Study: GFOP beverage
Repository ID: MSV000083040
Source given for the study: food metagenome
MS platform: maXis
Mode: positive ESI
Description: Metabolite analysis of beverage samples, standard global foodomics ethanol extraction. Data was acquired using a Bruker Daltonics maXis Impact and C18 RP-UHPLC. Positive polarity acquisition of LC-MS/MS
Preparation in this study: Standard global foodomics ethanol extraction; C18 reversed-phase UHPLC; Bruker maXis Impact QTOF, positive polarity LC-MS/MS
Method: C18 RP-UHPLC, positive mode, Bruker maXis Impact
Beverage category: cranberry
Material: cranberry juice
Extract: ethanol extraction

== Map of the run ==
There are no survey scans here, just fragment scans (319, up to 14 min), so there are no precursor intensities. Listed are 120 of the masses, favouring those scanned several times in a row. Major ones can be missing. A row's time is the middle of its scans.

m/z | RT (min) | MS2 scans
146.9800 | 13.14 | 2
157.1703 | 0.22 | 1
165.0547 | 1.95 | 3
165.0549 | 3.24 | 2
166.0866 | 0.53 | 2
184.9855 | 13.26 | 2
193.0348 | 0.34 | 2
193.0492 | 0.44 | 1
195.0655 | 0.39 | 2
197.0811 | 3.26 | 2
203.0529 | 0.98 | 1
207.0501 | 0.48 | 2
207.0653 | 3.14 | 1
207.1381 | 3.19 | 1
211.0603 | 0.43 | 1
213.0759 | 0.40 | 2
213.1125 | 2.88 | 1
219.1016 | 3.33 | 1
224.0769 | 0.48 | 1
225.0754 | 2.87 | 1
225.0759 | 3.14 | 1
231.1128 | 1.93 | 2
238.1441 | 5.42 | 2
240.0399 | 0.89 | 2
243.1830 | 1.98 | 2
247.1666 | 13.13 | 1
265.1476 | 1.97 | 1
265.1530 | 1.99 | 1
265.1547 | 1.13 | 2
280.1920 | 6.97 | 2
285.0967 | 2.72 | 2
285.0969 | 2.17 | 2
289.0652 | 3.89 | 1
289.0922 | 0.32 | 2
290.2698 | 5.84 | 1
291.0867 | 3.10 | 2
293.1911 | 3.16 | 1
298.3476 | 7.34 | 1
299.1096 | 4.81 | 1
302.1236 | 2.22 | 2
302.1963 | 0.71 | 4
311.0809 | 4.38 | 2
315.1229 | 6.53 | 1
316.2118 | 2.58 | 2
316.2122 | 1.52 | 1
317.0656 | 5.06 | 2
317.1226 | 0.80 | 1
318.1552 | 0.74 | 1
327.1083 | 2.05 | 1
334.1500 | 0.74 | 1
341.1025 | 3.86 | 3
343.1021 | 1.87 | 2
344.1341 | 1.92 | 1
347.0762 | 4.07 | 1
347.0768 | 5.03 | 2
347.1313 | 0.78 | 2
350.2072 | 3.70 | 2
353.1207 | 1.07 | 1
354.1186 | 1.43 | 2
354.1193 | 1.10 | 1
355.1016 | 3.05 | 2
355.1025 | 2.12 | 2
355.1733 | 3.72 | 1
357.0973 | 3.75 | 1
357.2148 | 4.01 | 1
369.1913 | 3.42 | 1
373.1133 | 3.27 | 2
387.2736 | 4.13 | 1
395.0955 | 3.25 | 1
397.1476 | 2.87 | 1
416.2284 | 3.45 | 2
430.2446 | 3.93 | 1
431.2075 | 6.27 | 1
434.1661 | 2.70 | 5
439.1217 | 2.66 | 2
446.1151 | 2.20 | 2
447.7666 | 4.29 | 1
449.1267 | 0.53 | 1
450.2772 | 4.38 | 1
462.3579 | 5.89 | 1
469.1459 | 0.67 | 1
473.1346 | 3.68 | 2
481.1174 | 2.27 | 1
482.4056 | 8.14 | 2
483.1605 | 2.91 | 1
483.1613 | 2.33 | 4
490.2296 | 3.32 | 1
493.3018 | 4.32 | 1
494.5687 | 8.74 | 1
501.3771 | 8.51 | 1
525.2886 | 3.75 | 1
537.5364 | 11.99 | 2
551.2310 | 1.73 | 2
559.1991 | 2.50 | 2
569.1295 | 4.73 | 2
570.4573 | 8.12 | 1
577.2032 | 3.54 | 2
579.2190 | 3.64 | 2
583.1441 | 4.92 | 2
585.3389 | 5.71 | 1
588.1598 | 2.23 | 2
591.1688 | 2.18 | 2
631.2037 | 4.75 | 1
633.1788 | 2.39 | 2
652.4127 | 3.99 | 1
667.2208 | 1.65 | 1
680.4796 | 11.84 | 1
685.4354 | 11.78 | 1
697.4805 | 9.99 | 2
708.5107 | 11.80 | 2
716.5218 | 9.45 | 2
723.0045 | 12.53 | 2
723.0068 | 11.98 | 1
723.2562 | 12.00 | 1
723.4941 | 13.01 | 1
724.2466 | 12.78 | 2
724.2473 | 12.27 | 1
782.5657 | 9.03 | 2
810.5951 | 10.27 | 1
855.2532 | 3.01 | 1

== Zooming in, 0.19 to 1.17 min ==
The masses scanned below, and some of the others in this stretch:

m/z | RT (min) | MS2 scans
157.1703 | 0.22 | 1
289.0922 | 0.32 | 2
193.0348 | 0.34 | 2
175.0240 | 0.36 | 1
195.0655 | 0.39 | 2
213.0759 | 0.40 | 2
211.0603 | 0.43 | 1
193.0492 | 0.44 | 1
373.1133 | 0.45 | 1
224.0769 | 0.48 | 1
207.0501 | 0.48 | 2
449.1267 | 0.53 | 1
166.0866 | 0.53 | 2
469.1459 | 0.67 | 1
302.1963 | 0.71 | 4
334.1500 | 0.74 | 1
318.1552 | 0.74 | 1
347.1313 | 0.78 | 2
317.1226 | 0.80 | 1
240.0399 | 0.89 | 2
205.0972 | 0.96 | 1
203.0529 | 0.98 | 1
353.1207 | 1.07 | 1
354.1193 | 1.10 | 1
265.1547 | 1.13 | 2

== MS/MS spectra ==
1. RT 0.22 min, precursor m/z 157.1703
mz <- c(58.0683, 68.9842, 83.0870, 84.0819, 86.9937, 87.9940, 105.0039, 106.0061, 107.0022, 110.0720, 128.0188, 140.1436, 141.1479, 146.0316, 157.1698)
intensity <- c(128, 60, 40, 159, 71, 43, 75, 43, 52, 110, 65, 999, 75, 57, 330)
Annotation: Losses from the precursor: NH3 to 140.1436. Best ion formula, uncertain: C9H21N2+. The call may need more than this one scan.
Possible structures for C9H20N2 [M+H]+ (probability):
- 12% 4-Amino-2,2,6,6-tetramethylpyridine, CC1(C)CC(N)CC(C)(C)N1
- 88% other

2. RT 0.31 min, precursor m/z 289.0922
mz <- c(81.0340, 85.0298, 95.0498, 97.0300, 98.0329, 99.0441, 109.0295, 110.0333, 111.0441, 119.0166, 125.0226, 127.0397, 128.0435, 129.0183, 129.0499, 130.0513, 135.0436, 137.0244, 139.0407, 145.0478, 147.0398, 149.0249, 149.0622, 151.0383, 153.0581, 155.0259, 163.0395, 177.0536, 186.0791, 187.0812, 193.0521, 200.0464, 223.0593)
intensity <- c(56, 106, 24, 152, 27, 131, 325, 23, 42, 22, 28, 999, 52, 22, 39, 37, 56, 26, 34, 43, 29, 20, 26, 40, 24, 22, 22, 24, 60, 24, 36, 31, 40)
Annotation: Losses from the precursor: C6H10O5 to 127.0397, C6H12O6 to 109.0295. Best ion formula, uncertain: C12H17O8+. This ion alone may not settle the call.

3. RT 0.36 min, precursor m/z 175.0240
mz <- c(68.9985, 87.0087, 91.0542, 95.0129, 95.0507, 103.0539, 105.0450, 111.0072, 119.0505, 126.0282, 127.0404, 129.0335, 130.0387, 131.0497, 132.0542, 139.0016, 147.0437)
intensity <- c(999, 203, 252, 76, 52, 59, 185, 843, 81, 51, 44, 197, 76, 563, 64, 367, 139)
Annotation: Losses from the precursor: CH2O2 + H2O to 111.0072. The ion is C6H7O6+. This ion alone may not settle the call.

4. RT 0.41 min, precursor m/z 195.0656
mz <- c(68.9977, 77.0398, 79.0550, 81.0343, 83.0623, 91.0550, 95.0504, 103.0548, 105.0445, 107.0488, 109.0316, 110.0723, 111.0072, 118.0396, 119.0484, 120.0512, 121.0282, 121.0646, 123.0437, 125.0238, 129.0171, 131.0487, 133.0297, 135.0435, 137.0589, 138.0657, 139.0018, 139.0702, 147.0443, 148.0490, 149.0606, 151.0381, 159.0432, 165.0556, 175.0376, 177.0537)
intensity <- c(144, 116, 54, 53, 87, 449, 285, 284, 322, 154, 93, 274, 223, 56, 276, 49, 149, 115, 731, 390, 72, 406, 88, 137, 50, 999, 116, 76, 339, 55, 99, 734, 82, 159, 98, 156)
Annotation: Losses from the precursor: CH2O to 165.0556, C4H8 to 139.0018, C2H4O2 to 135.0435, CH2O2 + H2O to 131.0487. Fragments: 151.0381 C8H7O3+, 123.0437 C7H7O2+, 91.0550 C7H7+. The ion is C10H11O4+.

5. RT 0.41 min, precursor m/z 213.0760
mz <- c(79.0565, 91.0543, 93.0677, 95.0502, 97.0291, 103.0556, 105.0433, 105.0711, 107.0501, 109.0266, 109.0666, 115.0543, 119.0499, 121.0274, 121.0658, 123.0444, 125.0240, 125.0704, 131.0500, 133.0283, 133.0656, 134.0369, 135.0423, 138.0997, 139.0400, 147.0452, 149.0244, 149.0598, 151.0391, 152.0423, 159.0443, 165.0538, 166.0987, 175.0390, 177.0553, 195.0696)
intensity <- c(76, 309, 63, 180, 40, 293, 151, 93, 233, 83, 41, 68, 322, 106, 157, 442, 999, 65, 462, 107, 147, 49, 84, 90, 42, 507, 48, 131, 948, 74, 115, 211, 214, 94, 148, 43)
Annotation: The ion is C10H13O5+.

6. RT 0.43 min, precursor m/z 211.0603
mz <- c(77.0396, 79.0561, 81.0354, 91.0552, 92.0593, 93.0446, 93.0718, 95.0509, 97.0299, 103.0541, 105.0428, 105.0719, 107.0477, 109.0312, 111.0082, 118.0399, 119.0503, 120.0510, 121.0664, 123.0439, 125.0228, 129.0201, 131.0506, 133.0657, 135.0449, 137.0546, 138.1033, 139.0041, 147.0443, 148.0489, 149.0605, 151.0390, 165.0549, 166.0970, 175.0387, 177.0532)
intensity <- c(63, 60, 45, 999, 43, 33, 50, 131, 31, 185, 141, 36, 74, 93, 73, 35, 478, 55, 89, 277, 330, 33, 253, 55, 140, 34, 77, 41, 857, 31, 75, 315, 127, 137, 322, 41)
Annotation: Losses from the precursor: 2 H2O to 175.0387, CH2O2 to 165.0549, C2H4O2 to 151.0390, CH2O2 + H2O to 147.0443. Best ion formula, uncertain: C10H11O5+. The call may need more than this one scan.

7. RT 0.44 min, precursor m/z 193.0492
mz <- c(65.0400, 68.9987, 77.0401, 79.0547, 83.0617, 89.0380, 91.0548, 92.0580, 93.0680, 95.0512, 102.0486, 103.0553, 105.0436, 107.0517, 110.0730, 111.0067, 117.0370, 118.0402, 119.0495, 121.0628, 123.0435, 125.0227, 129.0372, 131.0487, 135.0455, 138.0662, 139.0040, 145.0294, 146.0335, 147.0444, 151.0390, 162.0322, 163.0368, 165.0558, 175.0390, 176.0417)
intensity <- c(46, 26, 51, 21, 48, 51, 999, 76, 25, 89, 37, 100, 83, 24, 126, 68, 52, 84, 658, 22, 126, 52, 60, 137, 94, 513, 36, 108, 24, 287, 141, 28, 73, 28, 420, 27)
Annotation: Losses from the precursor: H2O to 175.0390, C2H2O to 151.0390, CH2O2 to 147.0444, C2H2O3 to 119.0495. Best ion formula, uncertain: C10H9O4+. The call may need more than this one scan.

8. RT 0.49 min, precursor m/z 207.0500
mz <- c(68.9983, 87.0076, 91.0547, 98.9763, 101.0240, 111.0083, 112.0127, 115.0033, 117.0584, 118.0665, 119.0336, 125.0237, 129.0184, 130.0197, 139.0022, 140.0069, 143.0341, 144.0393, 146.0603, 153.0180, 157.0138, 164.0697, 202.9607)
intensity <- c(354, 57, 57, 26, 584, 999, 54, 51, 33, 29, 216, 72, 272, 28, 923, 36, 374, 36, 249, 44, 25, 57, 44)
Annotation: Fragment formulas: 143.0341 C6H7O4+, 129.0184 C5H5O4+, 111.0083 C5H3O3+, 101.0240 C4H5O3+. C7H11O7+; most likely C7H10O7 as [M+H]+. No structure assigned. Likely class: Carboxylic acids and derivatives.
Possible structures for C7H10O7 [M+H]+ (probability):
- 37% 2-hydroxy-2-(2-methoxy-2-oxoethyl)butanedioic acid, COC(=O)CC(O)(CC(=O)O)C(=O)O
- 6% 3-Hydroxy-3-(methoxycarbonyl)pentanedioic acid, COC(=O)C(O)(CC(=O)O)CC(=O)O
- 57% other

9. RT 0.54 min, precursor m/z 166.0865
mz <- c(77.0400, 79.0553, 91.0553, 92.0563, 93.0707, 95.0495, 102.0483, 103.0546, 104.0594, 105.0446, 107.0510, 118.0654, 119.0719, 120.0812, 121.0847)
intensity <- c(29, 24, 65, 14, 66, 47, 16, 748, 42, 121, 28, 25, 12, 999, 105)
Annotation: Peaks explained: 120.0812 C8H10N+, 103.0546 C8H7+. [M+H]+, C9H11NO2, NC(Cc1ccccc1)C(=O)O, Phenylalanine [level 2] Stereochemistry is not determined. Belongs to Organic acids and derivatives > Carboxylic acids and derivatives.

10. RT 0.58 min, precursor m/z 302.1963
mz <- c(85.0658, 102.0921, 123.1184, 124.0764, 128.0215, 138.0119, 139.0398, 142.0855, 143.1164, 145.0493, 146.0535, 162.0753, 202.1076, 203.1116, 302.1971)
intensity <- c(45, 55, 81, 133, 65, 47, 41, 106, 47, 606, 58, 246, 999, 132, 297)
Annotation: Fragment formulas: 202.1076 C9H16NO4+, 162.0753 C6H12NO4+, 145.0493 C6H9O4+. [M+H]+ of C15H27NO5, probably CC1(C)CC(O)CC(C)(C)N1CCOC(=O)CCC(=O)O.
Possible structures for C15H27NO5 [M+H]+ (probability):
- 71% CC1(C)CC(O)CC(C)(C)N1CCOC(=O)CCC(=O)O
- 29% other

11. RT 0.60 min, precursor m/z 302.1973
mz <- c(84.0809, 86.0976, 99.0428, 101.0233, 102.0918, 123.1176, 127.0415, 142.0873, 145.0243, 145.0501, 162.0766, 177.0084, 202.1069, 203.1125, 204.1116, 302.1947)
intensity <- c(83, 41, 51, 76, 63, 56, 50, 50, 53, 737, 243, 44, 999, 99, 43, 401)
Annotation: [M+H]+ of C15H27NO5, probably CC1(C)CC(O)CC(C)(C)N1CCOC(=O)CCC(=O)O.
Possible structures for C15H27NO5 [M+H]+ (probability):
- 71% CC1(C)CC(O)CC(C)(C)N1CCOC(=O)CCC(=O)O
- 29% other

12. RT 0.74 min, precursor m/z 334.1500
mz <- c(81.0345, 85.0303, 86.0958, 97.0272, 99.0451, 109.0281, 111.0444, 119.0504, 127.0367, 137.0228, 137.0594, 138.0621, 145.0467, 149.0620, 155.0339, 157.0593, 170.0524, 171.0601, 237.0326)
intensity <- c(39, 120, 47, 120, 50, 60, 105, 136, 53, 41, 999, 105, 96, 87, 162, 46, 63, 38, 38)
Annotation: Small ions: 155.0339 C7H7O4+, 111.0444 C6H7O2+, 109.0281 C6H5O2+. No formula scored well. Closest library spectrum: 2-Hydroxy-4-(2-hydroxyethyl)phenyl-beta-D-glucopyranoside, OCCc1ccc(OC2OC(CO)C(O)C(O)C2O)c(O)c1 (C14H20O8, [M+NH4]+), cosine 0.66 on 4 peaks; too weak to name it.

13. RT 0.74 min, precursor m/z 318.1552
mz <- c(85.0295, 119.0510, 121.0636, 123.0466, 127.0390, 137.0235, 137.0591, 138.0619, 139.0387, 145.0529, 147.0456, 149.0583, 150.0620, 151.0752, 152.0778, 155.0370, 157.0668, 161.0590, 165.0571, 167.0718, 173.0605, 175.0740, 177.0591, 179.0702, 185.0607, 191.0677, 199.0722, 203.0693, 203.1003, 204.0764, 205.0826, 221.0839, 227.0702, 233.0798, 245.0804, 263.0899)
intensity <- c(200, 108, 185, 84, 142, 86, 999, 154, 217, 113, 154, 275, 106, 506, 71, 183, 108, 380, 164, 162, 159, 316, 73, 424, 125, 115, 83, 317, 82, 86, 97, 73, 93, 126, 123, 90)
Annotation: Best ion formula, uncertain: C14H24NO7+.

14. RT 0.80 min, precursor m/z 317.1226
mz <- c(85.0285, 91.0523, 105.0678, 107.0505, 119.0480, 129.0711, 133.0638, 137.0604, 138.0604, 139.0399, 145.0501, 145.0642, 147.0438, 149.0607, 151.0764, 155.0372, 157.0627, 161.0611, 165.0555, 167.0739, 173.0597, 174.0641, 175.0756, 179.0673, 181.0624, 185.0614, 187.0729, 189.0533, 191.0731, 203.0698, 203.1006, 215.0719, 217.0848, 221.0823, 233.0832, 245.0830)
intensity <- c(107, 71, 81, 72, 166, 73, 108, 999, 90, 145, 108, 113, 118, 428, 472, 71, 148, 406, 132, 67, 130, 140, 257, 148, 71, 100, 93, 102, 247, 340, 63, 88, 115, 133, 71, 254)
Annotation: Small ions: 85.0285 C4H5O2+. No formula scored well. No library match.

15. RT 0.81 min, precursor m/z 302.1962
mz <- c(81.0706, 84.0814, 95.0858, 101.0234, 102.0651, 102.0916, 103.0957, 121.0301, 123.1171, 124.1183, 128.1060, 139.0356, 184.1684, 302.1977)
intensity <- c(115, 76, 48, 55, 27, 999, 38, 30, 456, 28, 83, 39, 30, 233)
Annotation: Assigned product ions: 123.1171 C9H15+, 102.0916 C5H12NO+, 81.0706 C6H9+. Tentatively CC1(C)CC(OC(=O)CCC(=O)O)CC(C)(C)N1CCO (C15H27NO5, [M+H]+).
Possible structures for C15H27NO5 [M+H]+ (probability):
- 65% CC1(C)CC(OC(=O)CCC(=O)O)CC(C)(C)N1CCO
- 5% CC1(C)CC(O)CC(C)(C)N1CCOC(=O)CCC(=O)O
- 4% CCON1C(C)(C)CC(OC(=O)CCC(=O)O)CC1(C)C
- 3% CC(O)N1C(C)(C)CC(OC(=O)CCC(=O)O)CC1(C)C
- 23% other

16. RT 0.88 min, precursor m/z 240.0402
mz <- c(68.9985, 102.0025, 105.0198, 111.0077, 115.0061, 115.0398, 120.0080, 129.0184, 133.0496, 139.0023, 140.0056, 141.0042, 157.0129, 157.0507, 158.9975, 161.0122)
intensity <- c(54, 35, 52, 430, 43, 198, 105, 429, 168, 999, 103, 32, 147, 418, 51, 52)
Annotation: Small ions: 133.0496 C5H9O4+, 129.0184 C5H5O4+. No formula scored well. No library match.

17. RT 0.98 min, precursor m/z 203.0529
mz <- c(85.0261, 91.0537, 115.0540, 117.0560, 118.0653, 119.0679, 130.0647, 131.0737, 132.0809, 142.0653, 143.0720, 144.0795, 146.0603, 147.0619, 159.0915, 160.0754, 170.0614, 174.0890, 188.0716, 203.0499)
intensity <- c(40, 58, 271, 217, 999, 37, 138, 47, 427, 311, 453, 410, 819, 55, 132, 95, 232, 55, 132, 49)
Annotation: Small ions: 142.0653 C10H8N+, 115.0540 C9H7+. No formula scored well. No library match.

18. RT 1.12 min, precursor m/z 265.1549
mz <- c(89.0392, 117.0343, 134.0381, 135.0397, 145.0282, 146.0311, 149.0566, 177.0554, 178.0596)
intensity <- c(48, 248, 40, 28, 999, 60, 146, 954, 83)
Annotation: Diagnostic: 177.0554 feruloyl acylium. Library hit: Feruloylputrescine; C14H20N2O3; [M+H]+; COc1cc(C=CC(=O)NCCCCN)ccc1O. Belongs to Cinnamic acids and derivatives.

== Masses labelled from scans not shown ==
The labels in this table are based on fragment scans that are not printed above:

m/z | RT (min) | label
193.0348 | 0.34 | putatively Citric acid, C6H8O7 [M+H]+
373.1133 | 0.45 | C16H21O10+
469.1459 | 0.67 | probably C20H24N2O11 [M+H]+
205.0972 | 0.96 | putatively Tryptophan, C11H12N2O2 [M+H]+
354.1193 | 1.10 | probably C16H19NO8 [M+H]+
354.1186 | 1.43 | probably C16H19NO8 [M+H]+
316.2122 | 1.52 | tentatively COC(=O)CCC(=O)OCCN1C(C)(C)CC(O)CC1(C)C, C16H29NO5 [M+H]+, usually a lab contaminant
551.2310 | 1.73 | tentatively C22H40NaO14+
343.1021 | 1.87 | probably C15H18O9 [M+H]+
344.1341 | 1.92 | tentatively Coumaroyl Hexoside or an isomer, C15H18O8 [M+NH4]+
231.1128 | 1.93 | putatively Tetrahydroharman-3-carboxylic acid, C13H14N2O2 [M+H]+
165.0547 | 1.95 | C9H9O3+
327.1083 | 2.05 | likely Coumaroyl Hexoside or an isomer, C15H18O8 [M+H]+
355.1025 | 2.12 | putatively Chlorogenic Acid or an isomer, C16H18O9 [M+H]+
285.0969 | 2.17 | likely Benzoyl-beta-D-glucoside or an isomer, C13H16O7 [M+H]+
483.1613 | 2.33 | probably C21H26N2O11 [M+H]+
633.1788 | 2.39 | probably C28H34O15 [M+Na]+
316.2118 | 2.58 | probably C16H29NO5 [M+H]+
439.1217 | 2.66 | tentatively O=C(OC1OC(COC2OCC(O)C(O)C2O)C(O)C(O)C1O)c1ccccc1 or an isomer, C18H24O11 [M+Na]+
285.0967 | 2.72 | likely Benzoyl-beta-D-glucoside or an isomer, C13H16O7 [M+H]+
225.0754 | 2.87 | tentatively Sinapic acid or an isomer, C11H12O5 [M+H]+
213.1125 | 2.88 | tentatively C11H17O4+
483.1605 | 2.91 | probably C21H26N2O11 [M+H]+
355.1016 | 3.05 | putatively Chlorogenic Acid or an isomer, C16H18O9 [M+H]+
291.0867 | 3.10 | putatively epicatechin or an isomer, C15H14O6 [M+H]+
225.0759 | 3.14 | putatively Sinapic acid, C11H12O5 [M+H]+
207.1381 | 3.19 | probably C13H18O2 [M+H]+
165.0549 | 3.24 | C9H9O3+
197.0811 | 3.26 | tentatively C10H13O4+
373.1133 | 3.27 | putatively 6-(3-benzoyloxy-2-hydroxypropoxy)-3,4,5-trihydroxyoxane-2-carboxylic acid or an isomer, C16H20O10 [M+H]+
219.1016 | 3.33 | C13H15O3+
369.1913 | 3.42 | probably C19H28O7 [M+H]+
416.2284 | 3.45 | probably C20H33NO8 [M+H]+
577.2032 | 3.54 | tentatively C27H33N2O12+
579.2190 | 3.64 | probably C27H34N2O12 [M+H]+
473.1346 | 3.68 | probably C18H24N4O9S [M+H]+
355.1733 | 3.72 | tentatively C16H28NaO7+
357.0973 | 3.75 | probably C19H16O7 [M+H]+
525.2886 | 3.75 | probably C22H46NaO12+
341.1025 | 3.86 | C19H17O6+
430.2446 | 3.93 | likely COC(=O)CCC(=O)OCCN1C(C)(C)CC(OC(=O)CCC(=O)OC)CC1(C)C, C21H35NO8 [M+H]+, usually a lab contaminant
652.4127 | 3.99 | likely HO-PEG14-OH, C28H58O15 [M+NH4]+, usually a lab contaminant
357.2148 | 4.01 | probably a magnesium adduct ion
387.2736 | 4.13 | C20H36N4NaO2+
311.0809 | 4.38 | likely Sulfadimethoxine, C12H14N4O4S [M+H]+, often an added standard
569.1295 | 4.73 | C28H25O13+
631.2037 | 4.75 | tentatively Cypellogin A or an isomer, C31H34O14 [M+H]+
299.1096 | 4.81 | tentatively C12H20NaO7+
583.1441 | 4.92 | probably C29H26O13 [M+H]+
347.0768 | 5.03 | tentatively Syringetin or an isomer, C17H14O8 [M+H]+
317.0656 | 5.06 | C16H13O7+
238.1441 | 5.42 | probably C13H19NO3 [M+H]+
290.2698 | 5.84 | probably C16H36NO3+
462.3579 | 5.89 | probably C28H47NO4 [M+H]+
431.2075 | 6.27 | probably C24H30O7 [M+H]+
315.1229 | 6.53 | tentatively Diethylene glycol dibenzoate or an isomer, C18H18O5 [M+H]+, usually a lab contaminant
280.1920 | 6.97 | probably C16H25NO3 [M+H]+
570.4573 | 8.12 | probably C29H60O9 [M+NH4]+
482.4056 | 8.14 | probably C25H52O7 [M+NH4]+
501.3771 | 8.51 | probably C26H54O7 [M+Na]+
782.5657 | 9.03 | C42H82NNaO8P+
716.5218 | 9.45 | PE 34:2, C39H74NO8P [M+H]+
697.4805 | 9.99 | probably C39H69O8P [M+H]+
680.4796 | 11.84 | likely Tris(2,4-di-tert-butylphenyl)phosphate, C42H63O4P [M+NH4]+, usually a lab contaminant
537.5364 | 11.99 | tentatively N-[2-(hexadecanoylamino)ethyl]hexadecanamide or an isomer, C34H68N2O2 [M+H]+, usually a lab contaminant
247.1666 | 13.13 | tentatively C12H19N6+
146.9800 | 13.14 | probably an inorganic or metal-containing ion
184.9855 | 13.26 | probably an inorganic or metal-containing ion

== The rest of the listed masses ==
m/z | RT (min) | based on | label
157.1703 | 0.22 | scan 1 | tentatively C9H21N2+
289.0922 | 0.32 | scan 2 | tentatively C12H17O8+
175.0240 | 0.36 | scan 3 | probably C6H7O6+
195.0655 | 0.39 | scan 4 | C10H11O4+
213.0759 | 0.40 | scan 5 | C10H13O5+
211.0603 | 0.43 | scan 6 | tentatively C10H11O5+
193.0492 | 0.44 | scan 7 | tentatively C10H9O4+
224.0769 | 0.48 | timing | probably [M+NH4]+ of the molecule that gives 207.0501 (C7H10O7)
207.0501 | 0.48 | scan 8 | probably C7H10O7 [M+H]+
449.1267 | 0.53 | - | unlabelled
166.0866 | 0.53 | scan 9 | putatively Phenylalanine, C9H11NO2 [M+H]+
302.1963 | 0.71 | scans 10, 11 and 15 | likely CC1(C)CC(O)CC(C)(C)N1CCOC(=O)CCC(=O)O, C15H27NO5 [M+H]+, usually a lab contaminant
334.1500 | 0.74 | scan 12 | unlabelled
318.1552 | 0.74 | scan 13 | tentatively C14H24NO7+
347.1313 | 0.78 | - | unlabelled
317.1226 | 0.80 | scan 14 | unlabelled
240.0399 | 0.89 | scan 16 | unlabelled
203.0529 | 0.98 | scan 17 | unlabelled
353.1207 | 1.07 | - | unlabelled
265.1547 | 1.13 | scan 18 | putatively Feruloylputrescine, C14H20N2O3 [M+H]+
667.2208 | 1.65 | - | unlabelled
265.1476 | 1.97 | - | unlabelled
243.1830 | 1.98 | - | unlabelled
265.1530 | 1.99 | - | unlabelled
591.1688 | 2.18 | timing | probably [2M+Na]+ of the molecule that gives 285.0969 (likely Benzoyl-beta-D-glucoside or an isomer)
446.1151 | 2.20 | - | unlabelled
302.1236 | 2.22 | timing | probably [M+NH4]+ of the molecule that gives 285.0969 (likely Benzoyl-beta-D-glucoside or an isomer)
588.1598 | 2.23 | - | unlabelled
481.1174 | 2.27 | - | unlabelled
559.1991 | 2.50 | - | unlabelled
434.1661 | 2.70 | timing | probably [M+NH4]+ of the molecule that gives 439.1217 (C18H24O11)
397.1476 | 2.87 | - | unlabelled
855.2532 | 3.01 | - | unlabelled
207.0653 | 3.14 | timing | probably [M+H-H2O]+ of the molecule that gives 225.0759 (putatively Sinapic acid)
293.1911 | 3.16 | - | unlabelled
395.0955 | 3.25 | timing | probably [M+Na]+ of the molecule that gives 373.1133 (C16H20O10)
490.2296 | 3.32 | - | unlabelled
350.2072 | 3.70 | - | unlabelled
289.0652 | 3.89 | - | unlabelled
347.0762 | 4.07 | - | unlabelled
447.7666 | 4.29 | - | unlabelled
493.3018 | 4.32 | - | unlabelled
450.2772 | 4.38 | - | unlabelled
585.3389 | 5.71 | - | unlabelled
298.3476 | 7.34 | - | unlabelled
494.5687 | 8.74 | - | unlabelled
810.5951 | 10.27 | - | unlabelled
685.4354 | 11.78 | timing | probably [M+Na]+ of the molecule that gives 680.4796 (likely Tris(2,4-di-tert-butylphenyl)phosphate), usually a lab contaminant
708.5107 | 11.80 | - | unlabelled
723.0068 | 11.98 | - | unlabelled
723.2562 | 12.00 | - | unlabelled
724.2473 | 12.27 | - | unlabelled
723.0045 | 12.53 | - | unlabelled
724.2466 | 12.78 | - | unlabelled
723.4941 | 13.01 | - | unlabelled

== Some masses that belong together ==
- At 0.48 min, 2 masses probably come from one molecule, C7H10O7: 207.0501 [M+H]+ and 224.0769 [M+NH4]+.
- At 2.17 min, 3 masses probably come from one molecule, likely Benzoyl-beta-D-glucoside or an isomer (C13H16O7): 285.0969 [M+H]+, 302.1236 [M+NH4]+ and 591.1688 [2M+Na]+.
- At 2.66 min, 2 masses probably come from one molecule, tentatively O=C(OC1OC(COC2OCC(O)C(O)C2O)C(O)C(O)C1O)c1ccccc1 or an isomer (C18H24O11): 439.1217 [M+Na]+ and 434.1661 [M+NH4]+.
- At 3.14 min, 2 masses probably come from one molecule, putatively Sinapic acid (C11H12O5): 225.0759 [M+H]+ and 207.0653 [M+H-H2O]+.
- At 3.27 min, 2 masses probably come from one molecule, putatively 6-(3-benzoyloxy-2-hydroxypropoxy)-3,4,5-trihydroxyoxane-2-carboxylic acid or an isomer (C16H20O10): 373.1133 [M+H]+ and 395.0955 [M+Na]+.
- At 11.84 min, 2 masses probably come from one molecule, likely Tris(2,4-di-tert-butylphenyl)phosphate (C42H63O4P), usually a lab contaminant: 680.4796 [M+NH4]+ and 685.4354 [M+Na]+.